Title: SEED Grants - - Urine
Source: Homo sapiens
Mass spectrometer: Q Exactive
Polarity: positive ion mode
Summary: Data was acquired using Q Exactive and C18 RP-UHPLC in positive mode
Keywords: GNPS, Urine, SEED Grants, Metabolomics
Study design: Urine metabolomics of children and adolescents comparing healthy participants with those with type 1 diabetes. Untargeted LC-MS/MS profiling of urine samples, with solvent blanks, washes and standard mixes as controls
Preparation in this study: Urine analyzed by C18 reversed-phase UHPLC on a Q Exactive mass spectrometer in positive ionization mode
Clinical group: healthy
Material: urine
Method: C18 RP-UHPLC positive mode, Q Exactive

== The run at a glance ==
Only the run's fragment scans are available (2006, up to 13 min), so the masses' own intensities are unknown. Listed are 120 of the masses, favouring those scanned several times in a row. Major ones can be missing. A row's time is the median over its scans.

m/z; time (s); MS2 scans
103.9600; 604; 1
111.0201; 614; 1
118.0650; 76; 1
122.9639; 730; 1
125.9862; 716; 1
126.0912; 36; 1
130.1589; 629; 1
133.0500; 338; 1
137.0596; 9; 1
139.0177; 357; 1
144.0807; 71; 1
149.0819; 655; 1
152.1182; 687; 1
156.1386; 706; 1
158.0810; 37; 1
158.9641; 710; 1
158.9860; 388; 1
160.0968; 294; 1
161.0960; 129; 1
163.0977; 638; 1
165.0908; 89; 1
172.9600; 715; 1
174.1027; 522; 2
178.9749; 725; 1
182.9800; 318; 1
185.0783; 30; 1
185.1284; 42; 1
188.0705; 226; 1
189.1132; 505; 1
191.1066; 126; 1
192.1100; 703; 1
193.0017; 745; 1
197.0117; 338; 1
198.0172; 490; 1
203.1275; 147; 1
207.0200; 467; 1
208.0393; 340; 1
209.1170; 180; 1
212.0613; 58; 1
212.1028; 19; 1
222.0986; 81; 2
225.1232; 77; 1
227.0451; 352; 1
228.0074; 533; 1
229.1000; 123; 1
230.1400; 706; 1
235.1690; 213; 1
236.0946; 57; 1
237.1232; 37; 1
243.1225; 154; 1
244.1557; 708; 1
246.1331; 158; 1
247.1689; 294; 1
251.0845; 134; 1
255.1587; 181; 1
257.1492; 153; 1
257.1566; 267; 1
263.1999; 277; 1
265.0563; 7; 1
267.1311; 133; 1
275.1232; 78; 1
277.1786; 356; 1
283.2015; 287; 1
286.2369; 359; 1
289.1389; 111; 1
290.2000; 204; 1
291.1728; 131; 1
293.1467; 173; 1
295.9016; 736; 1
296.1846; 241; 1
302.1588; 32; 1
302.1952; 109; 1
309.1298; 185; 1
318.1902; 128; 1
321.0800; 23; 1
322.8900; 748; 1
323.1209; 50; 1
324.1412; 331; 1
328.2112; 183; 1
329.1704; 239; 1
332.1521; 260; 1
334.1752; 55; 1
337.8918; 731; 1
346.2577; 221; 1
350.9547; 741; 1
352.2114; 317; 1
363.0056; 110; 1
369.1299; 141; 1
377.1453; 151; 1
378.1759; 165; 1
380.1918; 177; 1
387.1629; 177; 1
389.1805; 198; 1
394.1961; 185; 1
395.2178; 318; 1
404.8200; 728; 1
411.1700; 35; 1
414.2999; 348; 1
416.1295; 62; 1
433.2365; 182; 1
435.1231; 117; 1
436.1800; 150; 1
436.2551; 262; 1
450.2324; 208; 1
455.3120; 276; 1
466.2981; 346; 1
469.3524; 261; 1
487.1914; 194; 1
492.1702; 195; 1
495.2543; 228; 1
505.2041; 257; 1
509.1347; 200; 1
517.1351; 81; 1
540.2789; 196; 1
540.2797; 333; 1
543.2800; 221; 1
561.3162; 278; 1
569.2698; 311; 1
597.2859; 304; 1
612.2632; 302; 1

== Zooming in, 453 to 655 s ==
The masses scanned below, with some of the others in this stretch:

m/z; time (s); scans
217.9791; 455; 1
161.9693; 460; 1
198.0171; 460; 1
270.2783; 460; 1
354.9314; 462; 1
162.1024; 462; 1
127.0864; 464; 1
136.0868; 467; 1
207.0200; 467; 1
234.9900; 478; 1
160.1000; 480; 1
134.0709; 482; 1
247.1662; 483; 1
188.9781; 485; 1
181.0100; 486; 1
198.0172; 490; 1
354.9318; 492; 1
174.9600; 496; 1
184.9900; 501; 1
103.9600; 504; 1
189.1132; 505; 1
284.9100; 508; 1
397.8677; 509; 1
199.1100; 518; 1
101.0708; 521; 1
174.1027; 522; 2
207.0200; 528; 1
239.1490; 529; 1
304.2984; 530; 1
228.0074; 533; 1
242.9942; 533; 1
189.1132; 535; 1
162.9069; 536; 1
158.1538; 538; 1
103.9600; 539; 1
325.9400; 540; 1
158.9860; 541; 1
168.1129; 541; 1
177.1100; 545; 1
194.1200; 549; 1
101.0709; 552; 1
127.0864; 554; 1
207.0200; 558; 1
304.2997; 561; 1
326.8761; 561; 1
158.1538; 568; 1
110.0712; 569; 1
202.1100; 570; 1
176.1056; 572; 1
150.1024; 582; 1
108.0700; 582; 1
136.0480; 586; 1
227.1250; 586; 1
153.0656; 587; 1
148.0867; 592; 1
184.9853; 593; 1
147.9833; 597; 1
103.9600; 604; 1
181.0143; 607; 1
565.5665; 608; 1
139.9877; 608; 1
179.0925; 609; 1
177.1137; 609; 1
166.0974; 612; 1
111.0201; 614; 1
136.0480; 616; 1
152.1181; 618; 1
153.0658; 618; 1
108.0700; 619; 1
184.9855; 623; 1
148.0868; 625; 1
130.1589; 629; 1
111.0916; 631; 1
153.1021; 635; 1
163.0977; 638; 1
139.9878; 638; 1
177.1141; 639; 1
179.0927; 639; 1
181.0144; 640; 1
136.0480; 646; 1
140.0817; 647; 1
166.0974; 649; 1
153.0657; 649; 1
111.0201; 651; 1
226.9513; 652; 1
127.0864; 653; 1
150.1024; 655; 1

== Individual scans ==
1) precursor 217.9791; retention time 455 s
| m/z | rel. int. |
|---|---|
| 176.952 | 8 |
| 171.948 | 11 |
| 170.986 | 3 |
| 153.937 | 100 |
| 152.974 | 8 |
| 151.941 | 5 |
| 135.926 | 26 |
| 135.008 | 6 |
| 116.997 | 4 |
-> Likely inorganic or metal-containing ion. (p = 0.80)

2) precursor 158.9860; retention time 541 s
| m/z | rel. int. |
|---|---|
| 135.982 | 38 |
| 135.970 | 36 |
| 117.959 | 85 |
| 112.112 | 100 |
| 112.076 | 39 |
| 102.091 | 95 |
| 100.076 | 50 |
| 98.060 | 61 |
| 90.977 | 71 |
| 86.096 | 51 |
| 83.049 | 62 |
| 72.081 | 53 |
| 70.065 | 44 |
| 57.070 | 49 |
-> Likely inorganic or metal-containing ion. This scan alone may not settle the call. (p = 0.78)

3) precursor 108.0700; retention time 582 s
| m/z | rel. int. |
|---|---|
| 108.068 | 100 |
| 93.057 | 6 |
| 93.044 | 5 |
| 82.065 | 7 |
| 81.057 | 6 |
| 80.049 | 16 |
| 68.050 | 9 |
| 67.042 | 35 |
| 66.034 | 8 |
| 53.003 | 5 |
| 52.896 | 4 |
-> By mass alone: 80.049 C5H6N+, 68.050 C4H6N+, 66.034 C4H4N+. No confident formula. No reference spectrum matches.

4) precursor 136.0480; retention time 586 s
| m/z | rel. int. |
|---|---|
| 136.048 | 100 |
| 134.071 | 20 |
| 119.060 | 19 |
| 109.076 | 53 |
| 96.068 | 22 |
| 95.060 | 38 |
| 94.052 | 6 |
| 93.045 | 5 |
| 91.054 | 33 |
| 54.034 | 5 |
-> By mass alone: 54.034 C3H4N+. No confident formula. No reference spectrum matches.

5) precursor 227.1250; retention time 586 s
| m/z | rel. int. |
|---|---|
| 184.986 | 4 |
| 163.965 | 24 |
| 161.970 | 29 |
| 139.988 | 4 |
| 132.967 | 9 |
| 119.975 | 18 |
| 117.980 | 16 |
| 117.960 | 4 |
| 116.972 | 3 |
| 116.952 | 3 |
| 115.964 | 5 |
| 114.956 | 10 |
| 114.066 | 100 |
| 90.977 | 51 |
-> Likely inorganic or metal-containing ion. (p = 0.80)

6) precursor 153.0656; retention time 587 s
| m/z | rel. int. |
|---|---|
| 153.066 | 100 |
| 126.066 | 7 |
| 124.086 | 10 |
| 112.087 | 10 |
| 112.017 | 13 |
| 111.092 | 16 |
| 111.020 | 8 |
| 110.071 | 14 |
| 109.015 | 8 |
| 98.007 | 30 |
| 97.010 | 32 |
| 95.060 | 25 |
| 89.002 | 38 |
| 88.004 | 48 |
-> Best ion formula, uncertain: C7H9N2O2+. This scan alone may not settle the call.

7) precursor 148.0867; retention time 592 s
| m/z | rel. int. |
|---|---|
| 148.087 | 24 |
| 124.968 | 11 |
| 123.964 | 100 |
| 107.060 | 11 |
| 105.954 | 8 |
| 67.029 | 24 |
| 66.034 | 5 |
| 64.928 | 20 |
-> Best ion formula, uncertain: C8H10N3+. Much of the strong signal is not assigned to this ion.

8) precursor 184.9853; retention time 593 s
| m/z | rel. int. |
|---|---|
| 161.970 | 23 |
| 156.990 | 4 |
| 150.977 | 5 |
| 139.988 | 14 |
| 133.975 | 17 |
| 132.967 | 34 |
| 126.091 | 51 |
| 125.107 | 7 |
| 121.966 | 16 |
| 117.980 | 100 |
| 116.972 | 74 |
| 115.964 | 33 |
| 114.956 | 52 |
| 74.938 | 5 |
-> Likely inorganic or metal-containing ion. (p = 0.80)

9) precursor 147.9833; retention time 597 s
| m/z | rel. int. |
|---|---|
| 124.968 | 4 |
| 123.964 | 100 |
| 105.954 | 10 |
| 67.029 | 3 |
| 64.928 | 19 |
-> Likely inorganic or metal-containing ion. (p = 0.80)

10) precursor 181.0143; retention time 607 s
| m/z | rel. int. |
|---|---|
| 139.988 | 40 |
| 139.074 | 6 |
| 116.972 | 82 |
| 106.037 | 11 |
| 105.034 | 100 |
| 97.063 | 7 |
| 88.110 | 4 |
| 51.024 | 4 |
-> Likely inorganic or metal-containing ion. This scan alone may not settle the call. (p = 0.78)

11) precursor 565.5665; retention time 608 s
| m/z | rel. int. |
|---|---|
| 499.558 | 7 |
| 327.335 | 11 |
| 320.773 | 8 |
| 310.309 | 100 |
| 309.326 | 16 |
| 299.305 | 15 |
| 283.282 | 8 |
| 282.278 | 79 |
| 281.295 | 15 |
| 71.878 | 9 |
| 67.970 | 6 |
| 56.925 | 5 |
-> [M+H]+ of C36H72N2O2; probably N-[2-(hexadecanoylamino)ethyl]octadecanamide, CCCCCCCCCCCCCCCCCC(=O)NCCNC(=O)CCCCCCCCCCCCCCC or a near isomer. (p = 0.73). Class: Fatty Acyls.
Annotated peaks:
310.309 C20H40NO+
309.326 C20H41N2+
299.305 C18H39N2O+
282.278 C18H36NO+
281.295 C18H37N2+

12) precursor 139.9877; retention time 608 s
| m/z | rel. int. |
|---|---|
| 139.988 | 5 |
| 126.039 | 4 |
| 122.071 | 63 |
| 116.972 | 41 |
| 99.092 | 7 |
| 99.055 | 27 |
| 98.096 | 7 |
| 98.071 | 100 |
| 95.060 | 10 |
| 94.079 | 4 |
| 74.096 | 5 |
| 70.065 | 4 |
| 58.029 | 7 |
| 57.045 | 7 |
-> No confident formula. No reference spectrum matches.

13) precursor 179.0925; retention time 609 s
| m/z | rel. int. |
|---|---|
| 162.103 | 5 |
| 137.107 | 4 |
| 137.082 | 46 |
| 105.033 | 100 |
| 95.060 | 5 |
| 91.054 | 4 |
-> Best ion formula, uncertain: C8H11N4O+. (p = 0.82).
Annotated peaks:
137.082 C6H9N4+ (loss of C2H2O)
95.060 C5H7N2+ (loss of C3H4N2O)

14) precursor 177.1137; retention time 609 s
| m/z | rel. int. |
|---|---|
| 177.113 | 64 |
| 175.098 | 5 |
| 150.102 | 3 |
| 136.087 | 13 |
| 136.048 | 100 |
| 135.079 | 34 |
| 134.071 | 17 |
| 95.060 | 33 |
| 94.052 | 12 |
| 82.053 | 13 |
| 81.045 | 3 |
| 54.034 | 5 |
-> Best ion formula, uncertain: C9H13N4+. (p = 0.64).
Annotated peaks:
177.113 C9H13N4+ (precursor)
136.087 C7H10N3+ (loss of C2H3N)
135.079 C7H9N3+•
134.071 C7H8N3+ (loss of C2H5N)
95.060 C5H7N2+ (loss of C4H6N2)
94.052 C5H6N2+•
54.034 C3H4N+

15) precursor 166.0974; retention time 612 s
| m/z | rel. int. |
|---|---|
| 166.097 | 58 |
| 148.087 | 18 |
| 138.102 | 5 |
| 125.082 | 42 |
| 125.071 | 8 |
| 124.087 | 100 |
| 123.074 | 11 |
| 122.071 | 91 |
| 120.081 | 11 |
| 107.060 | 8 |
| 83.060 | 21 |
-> Likely formula C8H11N3O ([M+H]+, ion C8H12N3O+). (p = 0.89).
Annotated peaks:
166.097 C8H12N3O+ (precursor)
148.087 C8H10N3+ (loss of H2O)
138.102 C7H12N3+ (loss of CO)
125.071 C6H9N2O+ (loss of C2H3N)
124.087 C6H10N3+ (loss of C2H2O)
122.071 C6H8N3+ (loss of C2H4O)
107.060 C6H7N2+ (loss of C2H5NO)
83.060 C4H7N2+ (loss of C4H5NO)
Structure candidates for C8H11N3O [M+H]+, most likely first:
N-[(2-methylpyrimidin-4-yl)methyl]acetamide, CC(=O)NCc1ccnc(C)n1 0.05
CC(=O)Cc1cnc(C)nc1N (in silico) 0.05
Cc1ncc(CCC=O)c(N)n1 (in silico) 0.03
none of these 0.87

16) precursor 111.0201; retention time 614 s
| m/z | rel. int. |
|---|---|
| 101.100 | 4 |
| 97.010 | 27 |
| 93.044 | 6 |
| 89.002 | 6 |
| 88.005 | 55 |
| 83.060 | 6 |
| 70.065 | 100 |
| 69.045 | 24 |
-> No confident formula. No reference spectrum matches.

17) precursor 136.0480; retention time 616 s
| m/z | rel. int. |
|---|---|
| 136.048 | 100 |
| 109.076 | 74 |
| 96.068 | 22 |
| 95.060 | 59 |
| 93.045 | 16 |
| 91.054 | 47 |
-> No confident formula. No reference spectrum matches.

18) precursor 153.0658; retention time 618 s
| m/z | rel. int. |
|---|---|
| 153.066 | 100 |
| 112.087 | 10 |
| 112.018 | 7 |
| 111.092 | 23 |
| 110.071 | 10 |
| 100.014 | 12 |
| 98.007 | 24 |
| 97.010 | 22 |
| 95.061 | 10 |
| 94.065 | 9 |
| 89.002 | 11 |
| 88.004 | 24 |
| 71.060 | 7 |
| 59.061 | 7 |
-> Composition C7H9N2O2+; not identified further. This scan alone may not settle the call.

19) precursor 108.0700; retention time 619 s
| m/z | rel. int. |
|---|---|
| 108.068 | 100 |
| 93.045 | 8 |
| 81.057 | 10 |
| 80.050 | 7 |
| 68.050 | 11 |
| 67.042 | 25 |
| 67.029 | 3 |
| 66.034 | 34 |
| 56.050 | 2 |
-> By mass alone: 93.045 C5H5N2+, 80.050 C5H6N+, 68.050 C4H6N+, 67.029 C3H3N2+, 66.034 C4H4N+. No confident formula. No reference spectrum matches.

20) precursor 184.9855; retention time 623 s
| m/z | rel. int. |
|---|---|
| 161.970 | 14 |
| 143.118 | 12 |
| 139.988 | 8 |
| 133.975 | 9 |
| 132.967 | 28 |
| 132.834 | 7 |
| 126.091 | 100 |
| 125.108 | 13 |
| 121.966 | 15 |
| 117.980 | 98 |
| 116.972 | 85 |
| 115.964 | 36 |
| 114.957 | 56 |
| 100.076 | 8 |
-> Likely inorganic or metal-containing ion. (p = 0.80)

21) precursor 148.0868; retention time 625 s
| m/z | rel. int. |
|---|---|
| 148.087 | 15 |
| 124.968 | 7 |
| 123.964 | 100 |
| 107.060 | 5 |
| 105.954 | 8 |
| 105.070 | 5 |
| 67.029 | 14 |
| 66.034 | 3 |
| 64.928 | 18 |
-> Best ion formula, uncertain: C8H10N3+. Much of the strong signal is not assigned to this ion.

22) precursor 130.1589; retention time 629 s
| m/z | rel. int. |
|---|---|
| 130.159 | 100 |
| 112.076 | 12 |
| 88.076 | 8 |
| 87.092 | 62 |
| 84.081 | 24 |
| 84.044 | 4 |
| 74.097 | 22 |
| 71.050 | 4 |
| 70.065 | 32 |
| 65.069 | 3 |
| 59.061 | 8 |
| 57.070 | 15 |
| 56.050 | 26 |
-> Composition C8H20N+; not identified further.

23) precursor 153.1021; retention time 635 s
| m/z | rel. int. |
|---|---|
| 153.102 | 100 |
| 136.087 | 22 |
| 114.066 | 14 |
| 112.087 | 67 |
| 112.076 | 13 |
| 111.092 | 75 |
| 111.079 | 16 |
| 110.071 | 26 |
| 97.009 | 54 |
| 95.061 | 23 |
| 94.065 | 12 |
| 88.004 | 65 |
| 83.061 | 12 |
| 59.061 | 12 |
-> Best ion formula, uncertain: C8H13N2O+. This scan alone may not settle the call.

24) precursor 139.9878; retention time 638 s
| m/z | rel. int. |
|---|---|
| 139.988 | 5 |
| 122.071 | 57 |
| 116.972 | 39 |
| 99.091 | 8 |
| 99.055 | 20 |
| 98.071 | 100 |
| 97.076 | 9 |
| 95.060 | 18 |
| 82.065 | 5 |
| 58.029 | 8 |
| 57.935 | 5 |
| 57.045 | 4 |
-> No confident formula. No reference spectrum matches.

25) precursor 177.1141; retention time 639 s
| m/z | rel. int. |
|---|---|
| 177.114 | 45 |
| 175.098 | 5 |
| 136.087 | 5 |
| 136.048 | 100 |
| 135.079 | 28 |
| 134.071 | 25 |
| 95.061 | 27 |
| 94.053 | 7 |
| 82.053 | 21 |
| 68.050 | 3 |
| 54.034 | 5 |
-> Best ion formula, uncertain: C9H13N4+. (p = 0.64).
Annotated peaks:
177.114 C9H13N4+ (precursor)
136.087 C7H10N3+ (loss of C2H3N)
135.079 C7H9N3+•
134.071 C7H8N3+ (loss of C2H5N)
95.061 C5H7N2+ (loss of C4H6N2)
54.034 C3H4N+

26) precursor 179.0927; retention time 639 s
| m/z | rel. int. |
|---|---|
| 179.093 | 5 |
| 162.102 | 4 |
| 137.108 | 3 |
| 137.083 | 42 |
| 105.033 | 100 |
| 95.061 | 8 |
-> Best ion formula, uncertain: C8H11N4O+. (p = 0.66).
Annotated peaks:
179.093 C8H11N4O+ (precursor)
137.083 C6H9N4+ (loss of C2H2O)
95.061 C5H7N2+ (loss of C3H4N2O)
Structure candidates for C8H10N4O [M+H]+, most likely first:
N-(diaminomethylideneamino)benzamide, NC(N)=NNC(=O)c1ccccc1 0.15
N-[(E)-C-aminocarbonohydrazonoyl]benzamide, NN=C(N)NC(=O)c1ccccc1 0.06
none of these 0.79

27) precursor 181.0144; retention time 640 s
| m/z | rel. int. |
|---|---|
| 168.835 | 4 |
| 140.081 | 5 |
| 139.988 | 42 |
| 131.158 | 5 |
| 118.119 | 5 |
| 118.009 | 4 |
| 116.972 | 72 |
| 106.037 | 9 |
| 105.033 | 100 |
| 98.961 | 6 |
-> Likely inorganic or metal-containing ion. (p = 0.80)

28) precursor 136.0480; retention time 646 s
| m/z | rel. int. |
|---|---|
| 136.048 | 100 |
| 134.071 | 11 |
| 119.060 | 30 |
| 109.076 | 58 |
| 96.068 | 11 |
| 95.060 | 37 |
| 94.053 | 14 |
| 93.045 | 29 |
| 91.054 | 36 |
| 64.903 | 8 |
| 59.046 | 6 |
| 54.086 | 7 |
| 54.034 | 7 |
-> By mass alone: 54.034 C3H4N+. No confident formula. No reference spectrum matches.

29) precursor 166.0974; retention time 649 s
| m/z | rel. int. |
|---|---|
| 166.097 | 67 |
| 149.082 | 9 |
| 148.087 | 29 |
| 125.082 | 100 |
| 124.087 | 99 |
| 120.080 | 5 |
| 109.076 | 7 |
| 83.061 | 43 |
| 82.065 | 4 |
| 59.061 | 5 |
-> Likely formula C8H11N3O ([M+H]+, ion C8H12N3O+). (p = 0.87).
Annotated peaks:
166.097 C8H12N3O+ (precursor)
148.087 C8H10N3+ (loss of H2O)
124.087 C6H10N3+ (loss of C2H2O)
109.076 C6H9N2+ (loss of C2H3NO)
83.061 C4H7N2+ (loss of C4H5NO)
82.065 C5H8N+ (loss of C3H4N2O)
59.061 C2H7N2+
Structure candidates for C8H11N3O [M+H]+, most likely first:
N-(2,5-dimethylpyrimidin-4-yl)acetamide, CC(=O)Nc1nc(C)ncc1C (in silico) 0.09
CC(=O)Nc1cnc(C)nc1C (in silico) 0.04
CC(=O)Nc1nc(C)cnc1C (in silico) 0.04
none of these 0.83

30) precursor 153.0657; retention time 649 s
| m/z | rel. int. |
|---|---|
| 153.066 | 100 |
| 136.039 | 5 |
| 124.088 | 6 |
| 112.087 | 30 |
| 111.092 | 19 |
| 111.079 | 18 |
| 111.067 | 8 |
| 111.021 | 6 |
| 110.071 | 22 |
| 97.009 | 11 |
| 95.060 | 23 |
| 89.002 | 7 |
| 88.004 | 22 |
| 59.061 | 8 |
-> Composition C7H9N2O2+; not identified further. This scan alone may not settle the call.

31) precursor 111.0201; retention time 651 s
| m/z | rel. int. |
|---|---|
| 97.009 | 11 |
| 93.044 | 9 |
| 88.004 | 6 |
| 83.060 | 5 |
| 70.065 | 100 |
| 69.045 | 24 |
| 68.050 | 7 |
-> No confident formula. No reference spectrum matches.

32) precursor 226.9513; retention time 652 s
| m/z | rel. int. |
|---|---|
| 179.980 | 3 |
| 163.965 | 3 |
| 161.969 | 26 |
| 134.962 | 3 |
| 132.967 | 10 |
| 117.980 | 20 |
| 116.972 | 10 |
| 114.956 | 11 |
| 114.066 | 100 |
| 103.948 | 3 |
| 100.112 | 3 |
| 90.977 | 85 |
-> Likely salt cluster ion. (p = 0.80)

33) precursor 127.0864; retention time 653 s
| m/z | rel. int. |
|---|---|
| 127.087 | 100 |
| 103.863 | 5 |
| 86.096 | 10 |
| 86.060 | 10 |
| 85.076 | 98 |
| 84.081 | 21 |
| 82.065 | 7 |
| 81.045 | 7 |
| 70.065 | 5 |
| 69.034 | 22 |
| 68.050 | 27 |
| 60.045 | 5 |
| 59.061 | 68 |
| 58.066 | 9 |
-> Likely formula C6H10N2O ([M+H]+, ion C6H11N2O+). (p = 0.89).
Annotated peaks:
127.087 C6H11N2O+ (precursor)
86.060 C4H8NO+ (loss of C2H3N)
85.076 C4H9N2+ (loss of C2H2O)
84.081 C5H10N+ (loss of HNCO)
82.065 C5H8N+ (loss of CH3NO)
81.045 C4H5N2+ (loss of C2H6O)
70.065 C4H8N+ (loss of C2H3NO)
69.034 C4H5O+ (loss of C2H6N2)
68.050 C4H6N+ (loss of C2H5NO)
60.045 C2H6NO+ (loss of C4H5N)
59.061 C2H7N2+ (loss of C4H4O)
58.066 C3H8N+ (loss of C3H3NO)
Structure candidates for C6H10N2O [M+H]+, most likely first:
2,4-dimethyl-4,5-dihydro-1H-pyrimidin-6-one, CC1=NC(C)CC(=O)N1 0.42
2-methyl-1,4,5,6-tetrahydro-1,3-diazepin-7-one, CC1=NCCCC(=O)N1 0.06
none of these 0.52

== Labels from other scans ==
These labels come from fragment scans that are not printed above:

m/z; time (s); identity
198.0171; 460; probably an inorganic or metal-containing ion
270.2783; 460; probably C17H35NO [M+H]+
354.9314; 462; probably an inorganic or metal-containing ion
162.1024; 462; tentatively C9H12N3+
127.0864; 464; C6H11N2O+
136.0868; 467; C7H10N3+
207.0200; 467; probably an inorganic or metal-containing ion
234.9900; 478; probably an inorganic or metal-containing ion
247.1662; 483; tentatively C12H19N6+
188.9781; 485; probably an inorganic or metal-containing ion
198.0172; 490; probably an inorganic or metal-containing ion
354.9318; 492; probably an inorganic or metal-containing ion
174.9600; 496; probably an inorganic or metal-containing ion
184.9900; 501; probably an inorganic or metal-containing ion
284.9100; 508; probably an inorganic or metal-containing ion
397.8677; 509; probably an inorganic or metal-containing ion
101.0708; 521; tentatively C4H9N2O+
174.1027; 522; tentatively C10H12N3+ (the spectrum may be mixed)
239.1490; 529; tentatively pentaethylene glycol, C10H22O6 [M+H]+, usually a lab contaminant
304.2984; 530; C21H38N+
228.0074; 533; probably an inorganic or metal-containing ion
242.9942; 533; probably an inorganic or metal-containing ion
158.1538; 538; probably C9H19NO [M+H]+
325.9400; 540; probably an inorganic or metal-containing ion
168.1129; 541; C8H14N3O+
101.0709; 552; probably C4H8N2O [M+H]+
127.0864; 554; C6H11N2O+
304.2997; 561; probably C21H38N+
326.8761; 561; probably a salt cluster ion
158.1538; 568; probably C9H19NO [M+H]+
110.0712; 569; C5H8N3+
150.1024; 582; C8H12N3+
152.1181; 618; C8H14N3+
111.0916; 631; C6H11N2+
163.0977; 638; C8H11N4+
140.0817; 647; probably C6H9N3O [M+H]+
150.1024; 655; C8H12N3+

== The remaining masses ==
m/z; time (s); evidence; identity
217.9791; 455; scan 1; probably an inorganic or metal-containing ion
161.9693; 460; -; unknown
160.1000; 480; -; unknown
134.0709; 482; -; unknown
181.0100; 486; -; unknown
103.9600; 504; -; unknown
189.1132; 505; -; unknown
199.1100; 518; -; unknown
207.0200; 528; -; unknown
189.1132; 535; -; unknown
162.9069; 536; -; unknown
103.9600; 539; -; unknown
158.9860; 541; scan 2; probably an inorganic or metal-containing ion
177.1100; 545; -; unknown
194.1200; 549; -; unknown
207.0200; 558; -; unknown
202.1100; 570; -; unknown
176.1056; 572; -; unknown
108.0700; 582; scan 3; unknown
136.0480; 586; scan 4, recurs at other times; unknown (perhaps background, or a peak's tail)
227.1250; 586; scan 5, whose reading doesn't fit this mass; unknown
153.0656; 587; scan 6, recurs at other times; tentatively C7H9N2O2+ (perhaps background, or a peak's tail)
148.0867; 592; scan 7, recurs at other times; tentatively C8H10N3+ (the spectrum may be mixed) (perhaps background, or a peak's tail)
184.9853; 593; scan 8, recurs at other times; probably an inorganic or metal-containing ion (perhaps background, or a peak's tail)
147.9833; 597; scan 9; probably an inorganic or metal-containing ion
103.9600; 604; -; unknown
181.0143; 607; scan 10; probably an inorganic or metal-containing ion
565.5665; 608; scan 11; likely N-[2-(hexadecanoylamino)ethyl]octadecanamide or an isomer, C36H72N2O2 [M+H]+, usually a lab contaminant
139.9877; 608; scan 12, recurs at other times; unknown (perhaps background, or a peak's tail)
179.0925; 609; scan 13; tentatively C8H11N4O+
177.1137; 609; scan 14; tentatively C9H13N4+
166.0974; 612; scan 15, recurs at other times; probably C8H11N3O [M+H]+ (perhaps background, or a peak's tail)
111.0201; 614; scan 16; unknown
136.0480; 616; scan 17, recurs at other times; unknown (perhaps background, or a peak's tail)
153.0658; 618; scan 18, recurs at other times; probably C7H9N2O2+ (perhaps background, or a peak's tail)
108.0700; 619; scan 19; unknown
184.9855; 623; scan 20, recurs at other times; probably an inorganic or metal-containing ion (perhaps background, or a peak's tail)
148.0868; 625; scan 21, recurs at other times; tentatively C8H10N3+ (the spectrum may be mixed) (perhaps background, or a peak's tail)
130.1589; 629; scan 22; probably C8H20N+
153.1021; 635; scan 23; tentatively C8H13N2O+
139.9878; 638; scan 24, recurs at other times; unknown (perhaps background, or a peak's tail)
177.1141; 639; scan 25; tentatively C9H13N4+
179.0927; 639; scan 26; tentatively C8H11N4O+
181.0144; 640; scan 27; probably an inorganic or metal-containing ion
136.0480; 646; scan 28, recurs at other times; unknown (perhaps background, or a peak's tail)
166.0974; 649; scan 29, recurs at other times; probably C8H11N3O [M+H]+ (perhaps background, or a peak's tail)
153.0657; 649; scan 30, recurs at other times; probably C7H9N2O2+ (perhaps background, or a peak's tail)
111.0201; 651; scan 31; unknown
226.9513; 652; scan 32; probably a salt cluster ion
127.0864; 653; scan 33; probably C6H10N2O [M+H]+